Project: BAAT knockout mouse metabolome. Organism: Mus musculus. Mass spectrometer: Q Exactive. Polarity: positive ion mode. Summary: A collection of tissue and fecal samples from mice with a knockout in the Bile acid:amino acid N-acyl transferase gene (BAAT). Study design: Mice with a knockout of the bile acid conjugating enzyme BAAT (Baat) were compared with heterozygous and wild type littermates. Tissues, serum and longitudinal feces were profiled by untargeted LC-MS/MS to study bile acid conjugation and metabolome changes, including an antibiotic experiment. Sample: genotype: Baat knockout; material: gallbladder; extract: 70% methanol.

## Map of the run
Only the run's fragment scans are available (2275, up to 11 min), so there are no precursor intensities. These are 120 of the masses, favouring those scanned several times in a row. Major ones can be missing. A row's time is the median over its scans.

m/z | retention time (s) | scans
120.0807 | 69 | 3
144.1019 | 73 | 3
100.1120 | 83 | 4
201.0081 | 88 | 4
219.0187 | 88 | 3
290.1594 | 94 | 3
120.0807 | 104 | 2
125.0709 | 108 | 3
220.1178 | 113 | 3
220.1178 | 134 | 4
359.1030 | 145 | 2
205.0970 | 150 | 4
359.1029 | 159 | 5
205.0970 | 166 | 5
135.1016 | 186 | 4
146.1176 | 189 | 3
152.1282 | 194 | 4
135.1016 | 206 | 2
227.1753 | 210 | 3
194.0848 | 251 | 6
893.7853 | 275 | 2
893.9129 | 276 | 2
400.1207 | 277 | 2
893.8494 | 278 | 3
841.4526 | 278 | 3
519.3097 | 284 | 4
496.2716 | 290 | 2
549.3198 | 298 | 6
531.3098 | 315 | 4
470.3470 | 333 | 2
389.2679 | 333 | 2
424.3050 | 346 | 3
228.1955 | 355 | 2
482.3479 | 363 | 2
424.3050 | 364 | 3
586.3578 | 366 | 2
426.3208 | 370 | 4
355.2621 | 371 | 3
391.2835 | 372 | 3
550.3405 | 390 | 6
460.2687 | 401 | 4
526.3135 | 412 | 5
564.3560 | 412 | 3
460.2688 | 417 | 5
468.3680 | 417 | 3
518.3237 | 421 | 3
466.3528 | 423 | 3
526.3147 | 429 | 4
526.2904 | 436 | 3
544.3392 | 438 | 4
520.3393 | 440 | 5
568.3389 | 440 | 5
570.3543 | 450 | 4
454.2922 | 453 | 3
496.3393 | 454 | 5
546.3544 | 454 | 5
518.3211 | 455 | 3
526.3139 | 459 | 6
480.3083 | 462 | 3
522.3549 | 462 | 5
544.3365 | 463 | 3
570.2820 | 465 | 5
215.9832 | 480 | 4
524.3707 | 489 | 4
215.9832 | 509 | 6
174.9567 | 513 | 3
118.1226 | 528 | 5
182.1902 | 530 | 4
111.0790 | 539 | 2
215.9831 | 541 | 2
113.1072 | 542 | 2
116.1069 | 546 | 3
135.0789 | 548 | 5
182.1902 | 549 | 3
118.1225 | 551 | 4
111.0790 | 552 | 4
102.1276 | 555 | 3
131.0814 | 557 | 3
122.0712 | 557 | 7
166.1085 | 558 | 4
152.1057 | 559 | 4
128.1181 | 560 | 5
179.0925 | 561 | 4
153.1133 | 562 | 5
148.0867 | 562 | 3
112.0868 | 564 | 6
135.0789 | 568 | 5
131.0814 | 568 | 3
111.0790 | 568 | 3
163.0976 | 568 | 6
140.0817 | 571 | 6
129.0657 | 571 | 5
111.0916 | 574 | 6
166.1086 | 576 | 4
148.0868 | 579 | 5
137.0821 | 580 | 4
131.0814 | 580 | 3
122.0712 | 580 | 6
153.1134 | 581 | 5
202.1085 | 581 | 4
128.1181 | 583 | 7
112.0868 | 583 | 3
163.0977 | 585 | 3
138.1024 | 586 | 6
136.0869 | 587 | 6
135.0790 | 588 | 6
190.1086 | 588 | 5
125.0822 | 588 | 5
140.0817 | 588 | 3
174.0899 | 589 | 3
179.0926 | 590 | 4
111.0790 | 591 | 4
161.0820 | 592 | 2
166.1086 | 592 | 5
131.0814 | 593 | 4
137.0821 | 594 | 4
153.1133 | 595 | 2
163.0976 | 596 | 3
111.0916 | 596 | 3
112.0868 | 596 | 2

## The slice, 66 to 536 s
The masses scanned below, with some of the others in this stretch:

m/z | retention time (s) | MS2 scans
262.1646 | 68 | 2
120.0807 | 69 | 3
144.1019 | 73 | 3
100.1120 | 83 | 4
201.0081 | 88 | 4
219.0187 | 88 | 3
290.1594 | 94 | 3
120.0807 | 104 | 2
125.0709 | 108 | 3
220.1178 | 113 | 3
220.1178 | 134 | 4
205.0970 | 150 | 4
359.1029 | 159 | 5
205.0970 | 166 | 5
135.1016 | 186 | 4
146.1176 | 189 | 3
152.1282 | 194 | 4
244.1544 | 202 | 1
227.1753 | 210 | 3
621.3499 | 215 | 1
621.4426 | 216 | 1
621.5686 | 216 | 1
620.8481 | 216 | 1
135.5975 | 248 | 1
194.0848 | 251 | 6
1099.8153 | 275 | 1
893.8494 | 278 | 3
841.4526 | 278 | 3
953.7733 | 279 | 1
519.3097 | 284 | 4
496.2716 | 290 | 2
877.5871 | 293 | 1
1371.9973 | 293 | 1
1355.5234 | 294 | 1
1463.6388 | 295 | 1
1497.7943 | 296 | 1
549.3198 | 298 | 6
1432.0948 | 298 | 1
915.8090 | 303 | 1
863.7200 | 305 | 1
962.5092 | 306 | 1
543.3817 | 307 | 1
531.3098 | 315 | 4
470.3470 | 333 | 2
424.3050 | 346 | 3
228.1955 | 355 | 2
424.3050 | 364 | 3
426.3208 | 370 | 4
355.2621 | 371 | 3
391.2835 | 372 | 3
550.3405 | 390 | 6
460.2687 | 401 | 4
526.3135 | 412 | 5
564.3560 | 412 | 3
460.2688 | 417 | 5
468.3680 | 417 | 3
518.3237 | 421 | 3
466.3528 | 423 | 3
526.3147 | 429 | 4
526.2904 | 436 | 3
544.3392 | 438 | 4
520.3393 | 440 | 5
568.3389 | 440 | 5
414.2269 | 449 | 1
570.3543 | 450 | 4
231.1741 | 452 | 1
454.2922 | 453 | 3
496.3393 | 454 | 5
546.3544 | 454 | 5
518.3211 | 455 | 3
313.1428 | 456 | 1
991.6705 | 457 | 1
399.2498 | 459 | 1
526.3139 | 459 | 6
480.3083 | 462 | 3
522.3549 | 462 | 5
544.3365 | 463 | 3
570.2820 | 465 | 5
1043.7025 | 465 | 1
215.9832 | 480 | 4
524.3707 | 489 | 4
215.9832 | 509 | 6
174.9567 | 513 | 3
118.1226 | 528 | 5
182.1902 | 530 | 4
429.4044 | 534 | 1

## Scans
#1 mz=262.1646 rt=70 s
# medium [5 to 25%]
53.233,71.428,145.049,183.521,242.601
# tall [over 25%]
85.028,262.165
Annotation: Fragment formulas: 145.049 C6H9O4+, 85.028 C4H5O2+. Tentative composition C12H24NO5+. (p = 0.81)

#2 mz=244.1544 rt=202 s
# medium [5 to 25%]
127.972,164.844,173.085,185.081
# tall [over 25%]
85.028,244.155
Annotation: Neutral losses: C3H9N to 185.081. Peaks explained: 185.081 C9H13O4+, 85.028 C4H5O2+. Tentative composition C12H22NO4+. (p = 0.90)

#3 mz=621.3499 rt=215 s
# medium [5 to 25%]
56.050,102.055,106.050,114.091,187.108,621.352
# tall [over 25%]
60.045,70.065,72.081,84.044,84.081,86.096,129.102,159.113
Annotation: Low-mass fragments fit 159.113 C7H15N2O2+, 129.102 C6H13N2O+, 84.081 C5H10N+, 72.081 C4H10N+, 70.065 C4H8N+. No formula scored well. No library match.

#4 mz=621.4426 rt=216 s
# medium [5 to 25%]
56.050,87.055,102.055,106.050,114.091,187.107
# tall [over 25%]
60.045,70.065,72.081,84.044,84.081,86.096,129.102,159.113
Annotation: Low-mass fragments fit 159.113 C7H15N2O2+, 129.102 C6H13N2O+, 84.081 C5H10N+, 72.081 C4H10N+, 70.065 C4H8N+. No formula scored well. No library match.

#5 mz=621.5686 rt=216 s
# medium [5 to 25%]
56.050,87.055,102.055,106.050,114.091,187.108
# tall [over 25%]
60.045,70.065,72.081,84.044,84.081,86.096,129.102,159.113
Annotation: Low-mass fragments fit 159.113 C7H15N2O2+, 129.102 C6H13N2O+, 84.081 C5H10N+, 72.081 C4H10N+, 70.065 C4H8N+. Tentative formulas, best first: C35H78N2O4P+ 0.08. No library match.

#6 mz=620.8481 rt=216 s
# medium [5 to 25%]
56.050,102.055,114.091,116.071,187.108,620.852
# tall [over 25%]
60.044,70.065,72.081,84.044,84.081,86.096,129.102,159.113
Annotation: Low-mass fragments fit 159.113 C7H15N2O2+, 129.102 C6H13N2O+, 84.081 C5H10N+, 72.081 C4H10N+, 70.065 C4H8N+. No formula scored well. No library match.

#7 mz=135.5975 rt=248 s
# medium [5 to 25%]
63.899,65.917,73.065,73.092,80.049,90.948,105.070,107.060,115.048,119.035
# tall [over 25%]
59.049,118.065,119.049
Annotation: No formula scored well. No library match.

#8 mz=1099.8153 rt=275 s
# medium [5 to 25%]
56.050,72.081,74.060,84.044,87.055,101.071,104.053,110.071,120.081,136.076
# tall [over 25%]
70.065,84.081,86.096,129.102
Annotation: Low-mass fragments fit 129.102 C6H13N2O+, 86.096 C5H12N+, 84.081 C5H10N+, 84.044 C4H6NO+, 70.065 C4H8N+. No formula scored well. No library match.

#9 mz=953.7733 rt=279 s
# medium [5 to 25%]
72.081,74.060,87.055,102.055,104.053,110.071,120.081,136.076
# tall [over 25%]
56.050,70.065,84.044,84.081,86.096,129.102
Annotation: Low-mass fragments fit 129.102 C6H13N2O+, 86.096 C5H12N+, 84.081 C5H10N+, 84.044 C4H6NO+, 70.065 C4H8N+. No formula scored well. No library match.

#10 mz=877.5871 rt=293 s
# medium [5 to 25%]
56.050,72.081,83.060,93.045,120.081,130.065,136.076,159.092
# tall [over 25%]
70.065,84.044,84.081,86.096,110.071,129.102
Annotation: Low-mass fragments fit 129.102 C6H13N2O+, 110.071 C5H8N3+, 86.096 C5H12N+, 84.081 C5H10N+, 70.065 C4H8N+. No formula scored well. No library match.

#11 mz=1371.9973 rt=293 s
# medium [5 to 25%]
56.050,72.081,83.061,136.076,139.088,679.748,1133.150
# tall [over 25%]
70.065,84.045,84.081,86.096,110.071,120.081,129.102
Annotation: Low-mass fragments fit 120.081 C8H10N+, 110.071 C5H8N3+, 86.096 C5H12N+, 84.081 C5H10N+, 70.065 C4H8N+. No formula scored well. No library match.

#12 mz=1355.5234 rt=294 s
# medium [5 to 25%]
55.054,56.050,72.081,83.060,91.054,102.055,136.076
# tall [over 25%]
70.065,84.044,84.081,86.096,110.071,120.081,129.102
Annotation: Low-mass fragments fit 120.081 C8H10N+, 110.071 C5H8N3+, 86.096 C5H12N+, 84.081 C5H10N+, 70.065 C4H8N+. No formula scored well. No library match.

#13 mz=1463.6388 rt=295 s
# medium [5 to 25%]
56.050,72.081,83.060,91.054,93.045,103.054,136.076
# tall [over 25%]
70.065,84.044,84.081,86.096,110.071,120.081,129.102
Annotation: Low-mass fragments fit 120.081 C8H10N+, 110.071 C5H8N3+, 86.096 C5H12N+, 84.081 C5H10N+, 70.065 C4H8N+. No formula scored well. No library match.

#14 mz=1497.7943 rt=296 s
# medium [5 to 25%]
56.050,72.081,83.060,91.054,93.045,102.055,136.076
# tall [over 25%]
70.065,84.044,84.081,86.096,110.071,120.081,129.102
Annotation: Low-mass fragments fit 120.081 C8H10N+, 110.071 C5H8N3+, 86.096 C5H12N+, 84.081 C5H10N+, 70.065 C4H8N+. No formula scored well. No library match.

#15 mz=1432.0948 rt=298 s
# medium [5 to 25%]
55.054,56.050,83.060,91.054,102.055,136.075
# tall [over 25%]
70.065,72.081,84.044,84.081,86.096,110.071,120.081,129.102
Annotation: Low-mass fragments fit 120.081 C8H10N+, 110.071 C5H8N3+, 86.096 C5H12N+, 84.081 C5H10N+, 70.065 C4H8N+. No formula scored well. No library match.

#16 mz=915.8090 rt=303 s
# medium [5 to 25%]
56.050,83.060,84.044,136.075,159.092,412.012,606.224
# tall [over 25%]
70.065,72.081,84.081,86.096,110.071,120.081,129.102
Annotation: Low-mass fragments fit 129.102 C6H13N2O+, 110.071 C5H8N3+, 86.096 C5H12N+, 84.081 C5H10N+, 70.065 C4H8N+. No formula scored well. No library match.

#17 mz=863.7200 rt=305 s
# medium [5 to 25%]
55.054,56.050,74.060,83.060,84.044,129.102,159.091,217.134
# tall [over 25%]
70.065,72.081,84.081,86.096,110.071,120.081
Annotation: Low-mass fragments fit 120.081 C8H10N+, 86.096 C5H12N+, 84.081 C5H10N+, 72.081 C4H10N+, 70.065 C4H8N+. No formula scored well. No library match.

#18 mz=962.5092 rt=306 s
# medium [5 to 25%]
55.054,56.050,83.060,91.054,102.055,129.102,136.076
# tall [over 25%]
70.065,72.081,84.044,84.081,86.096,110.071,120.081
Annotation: Low-mass fragments fit 120.081 C8H10N+, 110.071 C5H8N3+, 86.096 C5H12N+, 84.081 C5H10N+, 70.065 C4H8N+. No formula scored well. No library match.

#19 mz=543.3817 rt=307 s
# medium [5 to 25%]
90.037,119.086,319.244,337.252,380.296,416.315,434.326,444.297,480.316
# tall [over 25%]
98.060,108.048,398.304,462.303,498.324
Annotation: Neutral losses: C2H7N to 498.324. Assigned ions: 498.324 C27H48NO5S+, 462.303 C27H44NO3S+, 416.315 C26H42NO3+, 398.304 C26H40NO2+, 108.048 C3H10NOS+, 98.060 C5H8NO+. Ion C29H55N2O5S+, likely [M+NH4]+ of C29H51NO5S; structure open. (p = 0.81)

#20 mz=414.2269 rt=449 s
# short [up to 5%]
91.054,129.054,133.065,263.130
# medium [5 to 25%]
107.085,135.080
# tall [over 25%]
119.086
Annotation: Fragment formulas: 135.080 C9H11O+, 119.086 C9H11+, 107.085 C8H11+. Ion formula C24H32NO5+; adduct and structure open. (p = 0.96)

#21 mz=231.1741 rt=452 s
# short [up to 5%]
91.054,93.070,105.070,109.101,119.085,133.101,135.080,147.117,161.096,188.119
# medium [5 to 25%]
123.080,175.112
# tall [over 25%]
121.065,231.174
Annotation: Ion formula C16H23O+; adduct and structure open. (p = 1.00)

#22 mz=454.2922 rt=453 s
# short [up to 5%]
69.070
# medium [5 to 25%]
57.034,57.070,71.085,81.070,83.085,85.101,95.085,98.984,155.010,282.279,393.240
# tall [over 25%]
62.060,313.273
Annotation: Assigned ions: 313.273 C19H37O3+, 71.085 C5H11+, 62.060 C2H8NO+, 57.070 C4H9+. Fragments are those of a lysophosphatidylethanolamine. Mass fits LPE 16:0, C21H44NO7P, as [M+H]+.

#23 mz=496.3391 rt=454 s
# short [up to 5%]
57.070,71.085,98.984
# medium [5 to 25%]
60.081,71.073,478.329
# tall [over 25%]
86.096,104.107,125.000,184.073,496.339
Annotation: Assigned product ions: 184.073 C5H15NO4P+, 104.107 C5H14NO+, 86.096 C5H12N+. Lipid: LPC 16:0 (C24H50NO7P, [M+H]+). The spectrum gives chain length, not branching or attachment site.

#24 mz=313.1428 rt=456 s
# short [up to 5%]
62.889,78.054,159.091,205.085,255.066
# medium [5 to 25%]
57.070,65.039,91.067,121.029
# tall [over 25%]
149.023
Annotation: Ion formula C19H21O4+; adduct and structure open. (p = 1.00)

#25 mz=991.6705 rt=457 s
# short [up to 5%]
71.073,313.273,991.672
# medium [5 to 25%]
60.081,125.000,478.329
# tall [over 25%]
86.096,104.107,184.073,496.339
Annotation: Comes out with scan 23, and the two masses fit one molecule, C24H50NO7P, as [M+H]+ there and [2M+H]+ here. So this ion is probably C48H101N2O14P2+.

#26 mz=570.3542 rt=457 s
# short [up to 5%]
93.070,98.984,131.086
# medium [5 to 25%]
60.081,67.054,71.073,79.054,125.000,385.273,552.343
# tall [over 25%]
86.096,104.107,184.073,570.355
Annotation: Lipid: LPC 22:5 (C30H52NO7P, [M+H]+). Double-bond position and branching are not determined.

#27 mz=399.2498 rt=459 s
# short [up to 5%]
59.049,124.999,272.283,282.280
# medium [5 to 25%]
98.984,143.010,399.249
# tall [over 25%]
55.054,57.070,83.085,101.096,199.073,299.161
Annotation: Best structure, with high confidence: Tri(butoxyethyl)phosphate, CCCCOCCOP(=O)(OCCOCCCC)OCCOCCCC (C18H39O7P, [M+H]+). (p = 0.97).
Possible structures for C18H39O7P [M+H]+ (probability):
Tri(butoxyethyl)phosphate, CCCCOCCOP(=O)(OCCOCCCC)OCCOCCCC 97%
not listed 3%

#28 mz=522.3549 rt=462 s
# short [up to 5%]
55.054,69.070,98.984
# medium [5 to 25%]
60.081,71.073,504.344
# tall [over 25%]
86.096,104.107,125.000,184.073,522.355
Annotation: [M+H]+ of LPC 18:1, C26H52NO7P (rule-based lipid annotation).

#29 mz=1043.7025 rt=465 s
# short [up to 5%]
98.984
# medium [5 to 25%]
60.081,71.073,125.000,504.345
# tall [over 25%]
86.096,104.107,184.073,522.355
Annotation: Comes out with scan 28, and together they fit one molecule, C26H52NO7P, as [M+H]+ there and [2M+H]+ here. The ion is then C52H105N2O14P2+.

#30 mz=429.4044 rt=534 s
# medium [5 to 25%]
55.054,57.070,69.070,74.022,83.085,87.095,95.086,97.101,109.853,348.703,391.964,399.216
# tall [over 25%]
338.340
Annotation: Neutral losses: C3H9NO2 to 338.340. Ion formula C25H53N2O3+; adduct and structure open.

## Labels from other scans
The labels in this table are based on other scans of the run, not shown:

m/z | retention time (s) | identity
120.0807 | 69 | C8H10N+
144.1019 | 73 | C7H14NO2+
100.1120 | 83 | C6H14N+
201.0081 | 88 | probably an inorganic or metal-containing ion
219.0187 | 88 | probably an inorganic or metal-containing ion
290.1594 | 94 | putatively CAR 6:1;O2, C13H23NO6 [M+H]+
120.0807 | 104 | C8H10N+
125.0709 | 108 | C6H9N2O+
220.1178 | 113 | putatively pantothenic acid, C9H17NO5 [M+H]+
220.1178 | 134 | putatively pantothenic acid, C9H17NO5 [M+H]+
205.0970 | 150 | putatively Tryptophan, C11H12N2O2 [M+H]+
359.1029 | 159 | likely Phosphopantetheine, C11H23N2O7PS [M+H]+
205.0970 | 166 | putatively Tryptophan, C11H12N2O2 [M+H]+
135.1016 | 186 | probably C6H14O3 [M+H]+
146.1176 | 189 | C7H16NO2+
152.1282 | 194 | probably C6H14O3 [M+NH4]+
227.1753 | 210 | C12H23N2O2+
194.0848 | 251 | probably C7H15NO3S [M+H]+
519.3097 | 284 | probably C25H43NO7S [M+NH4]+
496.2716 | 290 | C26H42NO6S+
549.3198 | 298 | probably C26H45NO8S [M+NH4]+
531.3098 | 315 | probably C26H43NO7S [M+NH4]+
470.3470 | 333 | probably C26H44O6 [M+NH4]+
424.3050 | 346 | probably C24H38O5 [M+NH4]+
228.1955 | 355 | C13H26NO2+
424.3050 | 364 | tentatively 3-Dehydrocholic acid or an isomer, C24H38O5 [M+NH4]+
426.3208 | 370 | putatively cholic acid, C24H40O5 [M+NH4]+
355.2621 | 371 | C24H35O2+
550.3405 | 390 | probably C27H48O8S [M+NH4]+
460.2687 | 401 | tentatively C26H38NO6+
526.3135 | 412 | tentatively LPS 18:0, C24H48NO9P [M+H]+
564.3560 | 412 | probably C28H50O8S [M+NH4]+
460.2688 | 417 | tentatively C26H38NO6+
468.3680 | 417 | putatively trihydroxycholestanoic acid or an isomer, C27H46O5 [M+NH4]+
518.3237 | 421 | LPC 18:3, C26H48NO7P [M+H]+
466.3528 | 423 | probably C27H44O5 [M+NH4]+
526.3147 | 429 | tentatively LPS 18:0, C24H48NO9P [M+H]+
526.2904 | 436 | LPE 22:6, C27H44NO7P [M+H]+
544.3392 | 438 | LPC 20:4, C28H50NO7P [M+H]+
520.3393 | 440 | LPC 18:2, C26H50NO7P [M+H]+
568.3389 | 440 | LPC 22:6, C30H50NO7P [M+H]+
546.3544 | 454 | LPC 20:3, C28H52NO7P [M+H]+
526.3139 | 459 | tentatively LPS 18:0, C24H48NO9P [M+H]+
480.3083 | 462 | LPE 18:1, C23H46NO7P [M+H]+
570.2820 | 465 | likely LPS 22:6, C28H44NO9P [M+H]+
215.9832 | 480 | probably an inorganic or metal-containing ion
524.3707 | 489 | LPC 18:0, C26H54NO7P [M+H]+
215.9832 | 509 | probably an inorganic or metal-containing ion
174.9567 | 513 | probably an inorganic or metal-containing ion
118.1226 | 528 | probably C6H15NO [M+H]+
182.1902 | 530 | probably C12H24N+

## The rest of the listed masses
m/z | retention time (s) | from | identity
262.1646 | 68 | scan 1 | tentatively C12H24NO5+
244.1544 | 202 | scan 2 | tentatively C12H22NO4+
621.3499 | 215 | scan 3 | unknown
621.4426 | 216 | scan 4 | unknown
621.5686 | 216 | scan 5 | unknown
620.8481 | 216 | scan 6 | unknown
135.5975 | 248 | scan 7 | unknown
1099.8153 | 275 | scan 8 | unknown
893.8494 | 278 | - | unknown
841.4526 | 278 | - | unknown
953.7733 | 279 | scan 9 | unknown
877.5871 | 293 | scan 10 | unknown
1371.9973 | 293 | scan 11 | unknown
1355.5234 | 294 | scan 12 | unknown
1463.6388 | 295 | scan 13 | unknown
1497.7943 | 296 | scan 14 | unknown
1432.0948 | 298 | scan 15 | unknown
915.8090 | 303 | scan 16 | unknown
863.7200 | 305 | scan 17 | unknown
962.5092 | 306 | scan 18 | unknown
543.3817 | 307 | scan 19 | probably C29H51NO5S [M+NH4]+
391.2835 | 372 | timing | probably [M+H-H2O]+ of the molecule that gives 426.3208 (putatively cholic acid)
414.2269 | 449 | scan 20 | C24H32NO5+
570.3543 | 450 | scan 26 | LPC 22:5, C30H52NO7P [M+H]+
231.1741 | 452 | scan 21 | C16H23O+
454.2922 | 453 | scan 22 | LPE 16:0, C21H44NO7P [M+H]+
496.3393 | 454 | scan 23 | LPC 16:0, C24H50NO7P [M+H]+
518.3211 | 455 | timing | probably [M+Na]+ of the molecule that gives 496.3393 (LPC 16:0)
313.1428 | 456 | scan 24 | C19H21O4+
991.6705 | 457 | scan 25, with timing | probably [2M+H]+ of the molecule that gives 496.3393 (LPC 16:0)
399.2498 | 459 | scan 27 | Tri(butoxyethyl)phosphate, C18H39O7P [M+H]+, usually a lab contaminant
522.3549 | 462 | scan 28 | LPC 18:1, C26H52NO7P [M+H]+
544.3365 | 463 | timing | probably [M+Na]+ of the molecule that gives 522.3549 (LPC 18:1)
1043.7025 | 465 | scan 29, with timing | probably [2M+H]+ of the molecule that gives 522.3549 (LPC 18:1)
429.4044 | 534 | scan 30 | probably C25H53N2O3+

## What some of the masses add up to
- At 370 s, 2 masses probably come from one molecule, putatively cholic acid (C24H40O5): 426.3208 [M+NH4]+ and 391.2835 [M+H-H2O]+.
- At 454 s, 3 masses probably come from one molecule, LPC 16:0 (C24H50NO7P): 496.3393 [M+H]+, 518.3211 [M+Na]+ and 991.6705 [2M+H]+.
- At 462 s, 3 masses probably come from one molecule, LPC 18:1 (C26H52NO7P): 522.3549 [M+H]+, 544.3365 [M+Na]+ and 1043.7025 [2M+H]+.